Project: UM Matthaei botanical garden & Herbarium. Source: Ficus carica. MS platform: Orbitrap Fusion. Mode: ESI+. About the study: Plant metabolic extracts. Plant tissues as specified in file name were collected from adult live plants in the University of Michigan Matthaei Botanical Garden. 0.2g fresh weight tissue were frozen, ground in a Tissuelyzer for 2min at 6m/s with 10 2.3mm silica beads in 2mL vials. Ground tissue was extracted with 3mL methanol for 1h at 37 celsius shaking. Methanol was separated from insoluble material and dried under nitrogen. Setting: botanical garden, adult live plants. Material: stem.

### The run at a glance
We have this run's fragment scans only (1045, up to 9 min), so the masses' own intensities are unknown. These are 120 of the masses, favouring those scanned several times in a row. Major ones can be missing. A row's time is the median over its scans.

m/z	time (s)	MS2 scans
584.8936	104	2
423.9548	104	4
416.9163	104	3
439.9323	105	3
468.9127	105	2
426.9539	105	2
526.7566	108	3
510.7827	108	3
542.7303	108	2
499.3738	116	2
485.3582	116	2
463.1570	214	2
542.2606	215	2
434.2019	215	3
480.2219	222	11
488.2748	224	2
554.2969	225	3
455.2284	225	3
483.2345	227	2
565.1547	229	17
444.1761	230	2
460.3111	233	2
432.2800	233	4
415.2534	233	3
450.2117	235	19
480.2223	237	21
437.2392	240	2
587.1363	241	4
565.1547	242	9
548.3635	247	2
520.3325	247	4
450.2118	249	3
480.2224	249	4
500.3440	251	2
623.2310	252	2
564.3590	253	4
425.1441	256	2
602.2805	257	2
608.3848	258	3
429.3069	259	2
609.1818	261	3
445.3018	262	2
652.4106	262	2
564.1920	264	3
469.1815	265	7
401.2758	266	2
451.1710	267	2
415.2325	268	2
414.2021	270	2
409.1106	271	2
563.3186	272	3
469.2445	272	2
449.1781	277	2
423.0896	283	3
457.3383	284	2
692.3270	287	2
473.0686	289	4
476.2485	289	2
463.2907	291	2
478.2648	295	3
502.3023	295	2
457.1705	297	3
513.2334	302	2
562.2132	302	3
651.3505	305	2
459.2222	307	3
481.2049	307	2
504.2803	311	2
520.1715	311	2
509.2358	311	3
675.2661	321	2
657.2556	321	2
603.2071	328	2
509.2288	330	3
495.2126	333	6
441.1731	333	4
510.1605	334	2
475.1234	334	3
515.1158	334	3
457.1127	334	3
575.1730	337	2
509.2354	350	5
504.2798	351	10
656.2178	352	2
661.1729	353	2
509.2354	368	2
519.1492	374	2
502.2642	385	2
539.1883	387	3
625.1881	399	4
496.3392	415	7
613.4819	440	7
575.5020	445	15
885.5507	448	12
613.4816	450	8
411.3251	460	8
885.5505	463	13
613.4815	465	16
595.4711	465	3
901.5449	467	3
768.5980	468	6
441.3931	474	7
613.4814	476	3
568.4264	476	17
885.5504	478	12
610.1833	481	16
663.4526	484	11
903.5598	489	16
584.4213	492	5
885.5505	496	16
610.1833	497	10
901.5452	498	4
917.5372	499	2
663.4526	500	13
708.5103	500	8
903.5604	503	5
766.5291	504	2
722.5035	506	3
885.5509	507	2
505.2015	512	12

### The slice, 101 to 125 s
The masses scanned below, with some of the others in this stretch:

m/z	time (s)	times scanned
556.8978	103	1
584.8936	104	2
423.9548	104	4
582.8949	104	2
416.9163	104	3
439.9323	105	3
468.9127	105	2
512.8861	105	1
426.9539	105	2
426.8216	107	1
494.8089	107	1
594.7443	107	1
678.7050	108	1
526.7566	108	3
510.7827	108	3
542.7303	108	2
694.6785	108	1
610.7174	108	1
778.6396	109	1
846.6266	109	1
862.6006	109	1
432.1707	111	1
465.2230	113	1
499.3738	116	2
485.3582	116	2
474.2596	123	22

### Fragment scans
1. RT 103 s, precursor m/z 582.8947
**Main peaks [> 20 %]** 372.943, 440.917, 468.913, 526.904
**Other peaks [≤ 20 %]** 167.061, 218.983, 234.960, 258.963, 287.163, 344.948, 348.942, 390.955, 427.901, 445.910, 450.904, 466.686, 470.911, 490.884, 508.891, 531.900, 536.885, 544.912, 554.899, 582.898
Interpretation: Likely inorganic or metal-containing ion.

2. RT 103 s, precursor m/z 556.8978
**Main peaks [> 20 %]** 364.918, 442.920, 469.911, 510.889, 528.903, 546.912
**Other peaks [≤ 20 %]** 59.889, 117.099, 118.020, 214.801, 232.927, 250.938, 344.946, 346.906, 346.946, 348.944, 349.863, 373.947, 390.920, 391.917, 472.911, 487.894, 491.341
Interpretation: Likely inorganic or metal-containing ion.

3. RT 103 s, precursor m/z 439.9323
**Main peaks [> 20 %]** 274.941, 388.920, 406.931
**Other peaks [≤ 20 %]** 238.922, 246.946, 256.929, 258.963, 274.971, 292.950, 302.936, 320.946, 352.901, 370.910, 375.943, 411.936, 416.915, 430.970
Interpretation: Likely inorganic or metal-containing ion.

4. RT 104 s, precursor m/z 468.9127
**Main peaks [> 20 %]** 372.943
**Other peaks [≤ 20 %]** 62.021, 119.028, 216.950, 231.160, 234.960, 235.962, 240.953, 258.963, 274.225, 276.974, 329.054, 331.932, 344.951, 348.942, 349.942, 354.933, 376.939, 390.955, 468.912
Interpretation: Likely inorganic or metal-containing ion.

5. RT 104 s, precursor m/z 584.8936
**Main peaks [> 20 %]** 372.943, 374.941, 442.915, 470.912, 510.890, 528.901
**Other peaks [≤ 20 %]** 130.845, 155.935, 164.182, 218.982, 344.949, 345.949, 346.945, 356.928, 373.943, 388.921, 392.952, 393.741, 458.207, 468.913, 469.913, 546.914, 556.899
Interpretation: Likely inorganic or metal-containing ion.

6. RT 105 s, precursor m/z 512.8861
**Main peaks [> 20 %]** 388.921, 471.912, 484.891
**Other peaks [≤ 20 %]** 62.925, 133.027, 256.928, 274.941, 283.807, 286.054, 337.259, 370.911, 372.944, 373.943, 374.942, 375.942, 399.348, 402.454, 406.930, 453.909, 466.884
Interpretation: Likely inorganic or metal-containing ion.

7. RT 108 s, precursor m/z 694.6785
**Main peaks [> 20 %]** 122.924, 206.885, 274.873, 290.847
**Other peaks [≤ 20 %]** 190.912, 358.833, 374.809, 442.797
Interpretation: Likely inorganic or metal-containing ion.

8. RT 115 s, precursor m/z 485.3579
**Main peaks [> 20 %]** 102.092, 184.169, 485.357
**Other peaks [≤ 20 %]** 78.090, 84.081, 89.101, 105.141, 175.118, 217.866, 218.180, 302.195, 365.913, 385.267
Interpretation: C26H49N2O6+; most likely C26H48N2O6 as [M+H]+. No structure assigned.
Structure candidates for C26H48N2O6 [M+H]+, most likely first: CC1(C)CC(OC(=O)CCC(=O)OC2CC(C)(C)N(CCO)C(C)(C)C2)CC(C)(C)N1CCO 49% | CCON1C(C)(C)CC(OC(=O)CCC(=O)OC2CC(C)(C)N(OCC)C(C)(C)C2)CC1(C)C 5% | other 46%
Fragment ions: 485.357: precursor | 302.195: C15H28NO5+ | 184.169: C11H22NO+ | 102.092: C5H12NO+

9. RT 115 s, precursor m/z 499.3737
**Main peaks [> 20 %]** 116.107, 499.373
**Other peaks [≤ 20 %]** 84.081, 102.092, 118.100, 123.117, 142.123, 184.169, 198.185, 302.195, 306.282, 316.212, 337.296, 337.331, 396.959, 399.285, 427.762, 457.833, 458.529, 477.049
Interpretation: C27H51N2O6+; most likely C27H50N2O6 as [M+H]+. No structure assigned.
Fragment ions: 499.373: precursor | 399.285: C21H39N2O5+ | 316.212: C16H30NO5+ | 302.195: C15H28NO5+ | 198.185: C12H24NO+ | 184.169: C11H22NO+ | 142.123: C8H16NO+ | 123.117: C9H15+ | 116.107: C6H14NO+ | 102.092: C5H12NO+ | 84.081: C5H10N+

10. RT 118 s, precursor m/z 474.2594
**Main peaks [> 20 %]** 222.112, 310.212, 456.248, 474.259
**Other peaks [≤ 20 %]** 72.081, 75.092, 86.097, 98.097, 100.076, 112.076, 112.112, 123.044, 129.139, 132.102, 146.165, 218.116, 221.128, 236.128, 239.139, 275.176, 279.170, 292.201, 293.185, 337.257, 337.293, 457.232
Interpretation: Tentatively NCCCN(CCCCNC(=O)CCc1ccc(O)c(O)c1)C(=O)CCc1ccc(O)c(O)c1 or a related isomer (C25H35N3O6, [M+H]+).
Structure candidates for C25H35N3O6 [M+H]+, most likely first: NCCCN(CCCCNC(=O)CCc1ccc(O)c(O)c1)C(=O)CCc1ccc(O)c(O)c1 20% | Di-dihydrocaffeoyl spermidine, O=C(CCc1ccc(O)c(O)c1)NCCCCNCCCNC(=O)CCc1ccc(O)c(O)c1 17% | NCCCNCCCCN(C(=O)CCc1ccc(O)c(O)c1)C(=O)CCc1ccc(O)c(O)c1 10% | NCCCCN(CCCNC(=O)CCc1ccc(O)c(O)c1)C(=O)CCc1ccc(O)c(O)c1 10% | other 43%
Fragment ions: 474.259: precursor | 456.248: C25H34N3O5+ loss of H2O | 310.212: C16H28N3O3+ | 293.185: C16H25N2O3+ | 292.201: C16H26N3O2+ | 236.128: C13H18NO3+ | 222.112: C12H16NO3+ | 146.165: C7H20N3+ | 129.139: C7H17N2+ | 112.076: C6H10NO+ | 75.092: C3H11N2+ | 72.081: C4H10N+

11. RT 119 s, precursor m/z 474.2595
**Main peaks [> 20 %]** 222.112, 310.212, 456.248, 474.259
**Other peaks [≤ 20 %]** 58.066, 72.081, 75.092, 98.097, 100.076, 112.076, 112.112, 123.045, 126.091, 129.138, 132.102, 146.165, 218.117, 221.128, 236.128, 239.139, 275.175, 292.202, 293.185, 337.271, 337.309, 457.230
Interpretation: Tentatively NCCCN(CCCCNC(=O)CCc1ccc(O)c(O)c1)C(=O)CCc1ccc(O)c(O)c1 or a related isomer (C25H35N3O6, [M+H]+).
Structure candidates for C25H35N3O6 [M+H]+, most likely first: NCCCN(CCCCNC(=O)CCc1ccc(O)c(O)c1)C(=O)CCc1ccc(O)c(O)c1 20% | Di-dihydrocaffeoyl spermidine, O=C(CCc1ccc(O)c(O)c1)NCCCCNCCCNC(=O)CCc1ccc(O)c(O)c1 17% | NCCCNCCCCN(C(=O)CCc1ccc(O)c(O)c1)C(=O)CCc1ccc(O)c(O)c1 10% | NCCCCN(CCCNC(=O)CCc1ccc(O)c(O)c1)C(=O)CCc1ccc(O)c(O)c1 10% | other 43%
Fragment ions: 474.259: precursor | 456.248: C25H34N3O5+ loss of H2O | 310.212: C16H28N3O3+ | 293.185: C16H25N2O3+ | 292.202: C16H26N3O2+ | 236.128: C13H18NO3+ | 222.112: C12H16NO3+ | 218.117: C13H16NO2+ | 146.165: C7H20N3+ | 129.138: C7H17N2+ | 112.112: C7H14N+ | 112.076: C6H10NO+ | 75.092: C3H11N2+ | 72.081: C4H10N+

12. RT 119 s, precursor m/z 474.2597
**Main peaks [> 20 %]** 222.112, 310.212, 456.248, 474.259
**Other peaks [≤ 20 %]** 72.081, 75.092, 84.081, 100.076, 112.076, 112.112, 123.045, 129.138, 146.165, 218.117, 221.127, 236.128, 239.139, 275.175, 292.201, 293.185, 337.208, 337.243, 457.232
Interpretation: Tentatively NCCCN(CCCCNC(=O)CCc1ccc(O)c(O)c1)C(=O)CCc1ccc(O)c(O)c1 or a related isomer (C25H35N3O6, [M+H]+).
Structure candidates for C25H35N3O6 [M+H]+, most likely first: NCCCN(CCCCNC(=O)CCc1ccc(O)c(O)c1)C(=O)CCc1ccc(O)c(O)c1 20% | Di-dihydrocaffeoyl spermidine, O=C(CCc1ccc(O)c(O)c1)NCCCCNCCCNC(=O)CCc1ccc(O)c(O)c1 17% | NCCCNCCCCN(C(=O)CCc1ccc(O)c(O)c1)C(=O)CCc1ccc(O)c(O)c1 10% | NCCCCN(CCCNC(=O)CCc1ccc(O)c(O)c1)C(=O)CCc1ccc(O)c(O)c1 10% | other 43%
Fragment ions: 474.259: precursor | 456.248: C25H34N3O5+ loss of H2O | 310.212: C16H28N3O3+ | 293.185: C16H25N2O3+ | 292.201: C16H26N3O2+ | 236.128: C13H18NO3+ | 222.112: C12H16NO3+ | 218.117: C13H16NO2+ | 146.165: C7H20N3+ | 129.138: C7H17N2+ | 112.076: C6H10NO+ | 72.081: C4H10N+

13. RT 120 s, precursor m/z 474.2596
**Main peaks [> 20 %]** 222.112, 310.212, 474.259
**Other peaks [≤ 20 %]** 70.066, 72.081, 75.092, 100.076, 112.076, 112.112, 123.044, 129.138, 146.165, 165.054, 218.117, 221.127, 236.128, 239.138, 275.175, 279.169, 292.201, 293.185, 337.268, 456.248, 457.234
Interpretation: Tentatively NCCCN(CCCCNC(=O)CCc1ccc(O)c(O)c1)C(=O)CCc1ccc(O)c(O)c1 or a related isomer (C25H35N3O6, [M+H]+).
Structure candidates for C25H35N3O6 [M+H]+, most likely first: NCCCN(CCCCNC(=O)CCc1ccc(O)c(O)c1)C(=O)CCc1ccc(O)c(O)c1 20% | Di-dihydrocaffeoyl spermidine, O=C(CCc1ccc(O)c(O)c1)NCCCCNCCCNC(=O)CCc1ccc(O)c(O)c1 17% | NCCCNCCCCN(C(=O)CCc1ccc(O)c(O)c1)C(=O)CCc1ccc(O)c(O)c1 10% | NCCCCN(CCCNC(=O)CCc1ccc(O)c(O)c1)C(=O)CCc1ccc(O)c(O)c1 10% | other 43%
Fragment ions: 474.259: precursor | 456.248: C25H34N3O5+ loss of H2O | 310.212: C16H28N3O3+ | 293.185: C16H25N2O3+ | 292.201: C16H26N3O2+ | 236.128: C13H18NO3+ | 222.112: C12H16NO3+ | 218.117: C13H16NO2+ | 146.165: C7H20N3+ | 129.138: C7H17N2+ | 112.112: C7H14N+ | 112.076: C6H10NO+ | 75.092: C3H11N2+ | 72.081: C4H10N+

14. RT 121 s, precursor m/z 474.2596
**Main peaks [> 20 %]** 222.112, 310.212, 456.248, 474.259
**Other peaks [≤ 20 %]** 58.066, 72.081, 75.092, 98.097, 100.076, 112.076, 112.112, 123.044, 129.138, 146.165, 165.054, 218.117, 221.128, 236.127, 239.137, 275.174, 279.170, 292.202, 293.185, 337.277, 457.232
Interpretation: Tentatively NCCCN(CCCCNC(=O)CCc1ccc(O)c(O)c1)C(=O)CCc1ccc(O)c(O)c1 or a related isomer (C25H35N3O6, [M+H]+). Likely class: Phenols.
Structure candidates for C25H35N3O6 [M+H]+, most likely first: NCCCN(CCCCNC(=O)CCc1ccc(O)c(O)c1)C(=O)CCc1ccc(O)c(O)c1 20% | Di-dihydrocaffeoyl spermidine, O=C(CCc1ccc(O)c(O)c1)NCCCCNCCCNC(=O)CCc1ccc(O)c(O)c1 17% | NCCCNCCCCN(C(=O)CCc1ccc(O)c(O)c1)C(=O)CCc1ccc(O)c(O)c1 10% | NCCCCN(CCCNC(=O)CCc1ccc(O)c(O)c1)C(=O)CCc1ccc(O)c(O)c1 10% | other 43%
Fragment ions: 474.259: precursor | 456.248: C25H34N3O5+ loss of H2O | 310.212: C16H28N3O3+ | 293.185: C16H25N2O3+ | 292.202: C16H26N3O2+ | 236.127: C13H18NO3+ | 222.112: C12H16NO3+ | 218.117: C13H16NO2+ | 146.165: C7H20N3+ | 129.138: C7H17N2+ | 112.076: C6H10NO+ | 75.092: C3H11N2+ | 72.081: C4H10N+

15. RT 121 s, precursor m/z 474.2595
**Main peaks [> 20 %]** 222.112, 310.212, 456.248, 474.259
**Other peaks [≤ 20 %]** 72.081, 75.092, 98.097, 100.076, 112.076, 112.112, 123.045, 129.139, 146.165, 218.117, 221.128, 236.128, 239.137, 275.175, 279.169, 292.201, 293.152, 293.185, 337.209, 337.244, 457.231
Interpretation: Tentatively NCCCN(CCCCNC(=O)CCc1ccc(O)c(O)c1)C(=O)CCc1ccc(O)c(O)c1 or a related isomer (C25H35N3O6, [M+H]+). Likely class: Phenols.
Structure candidates for C25H35N3O6 [M+H]+, most likely first: NCCCN(CCCCNC(=O)CCc1ccc(O)c(O)c1)C(=O)CCc1ccc(O)c(O)c1 20% | Di-dihydrocaffeoyl spermidine, O=C(CCc1ccc(O)c(O)c1)NCCCCNCCCNC(=O)CCc1ccc(O)c(O)c1 17% | NCCCNCCCCN(C(=O)CCc1ccc(O)c(O)c1)C(=O)CCc1ccc(O)c(O)c1 10% | NCCCCN(CCCNC(=O)CCc1ccc(O)c(O)c1)C(=O)CCc1ccc(O)c(O)c1 10% | other 43%
Fragment ions: 474.259: precursor | 456.248: C25H34N3O5+ loss of H2O | 310.212: C16H28N3O3+ | 293.185: C16H25N2O3+ | 292.201: C16H26N3O2+ | 236.128: C13H18NO3+ | 222.112: C12H16NO3+ | 218.117: C13H16NO2+ | 146.165: C7H20N3+ | 129.139: C7H17N2+ | 112.076: C6H10NO+ | 75.092: C3H11N2+ | 72.081: C4H10N+

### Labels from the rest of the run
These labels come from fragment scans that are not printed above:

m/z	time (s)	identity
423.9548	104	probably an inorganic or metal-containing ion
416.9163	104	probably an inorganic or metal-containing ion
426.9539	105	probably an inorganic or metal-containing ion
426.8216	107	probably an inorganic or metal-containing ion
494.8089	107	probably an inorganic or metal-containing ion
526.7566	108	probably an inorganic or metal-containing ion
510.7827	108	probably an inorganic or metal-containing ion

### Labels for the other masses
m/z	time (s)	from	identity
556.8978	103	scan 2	probably an inorganic or metal-containing ion
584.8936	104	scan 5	probably an inorganic or metal-containing ion
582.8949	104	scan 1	probably an inorganic or metal-containing ion
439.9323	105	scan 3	probably an inorganic or metal-containing ion
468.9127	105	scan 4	probably an inorganic or metal-containing ion
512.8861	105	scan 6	probably an inorganic or metal-containing ion
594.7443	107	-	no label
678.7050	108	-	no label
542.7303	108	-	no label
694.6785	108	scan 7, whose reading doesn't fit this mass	no label
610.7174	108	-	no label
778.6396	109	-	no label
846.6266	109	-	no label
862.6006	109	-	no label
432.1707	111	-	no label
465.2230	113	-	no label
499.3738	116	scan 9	probably C27H50N2O6 [M+H]+
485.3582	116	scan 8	probably C26H48N2O6 [M+H]+
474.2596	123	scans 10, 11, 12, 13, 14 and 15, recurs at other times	tentatively NCCCN(CCCCNC(=O)CCc1ccc(O)c(O)c1)C(=O)CCc1ccc(O)c(O)c1 or an isomer, C25H35N3O6 [M+H]+ (perhaps background, or a peak's tail)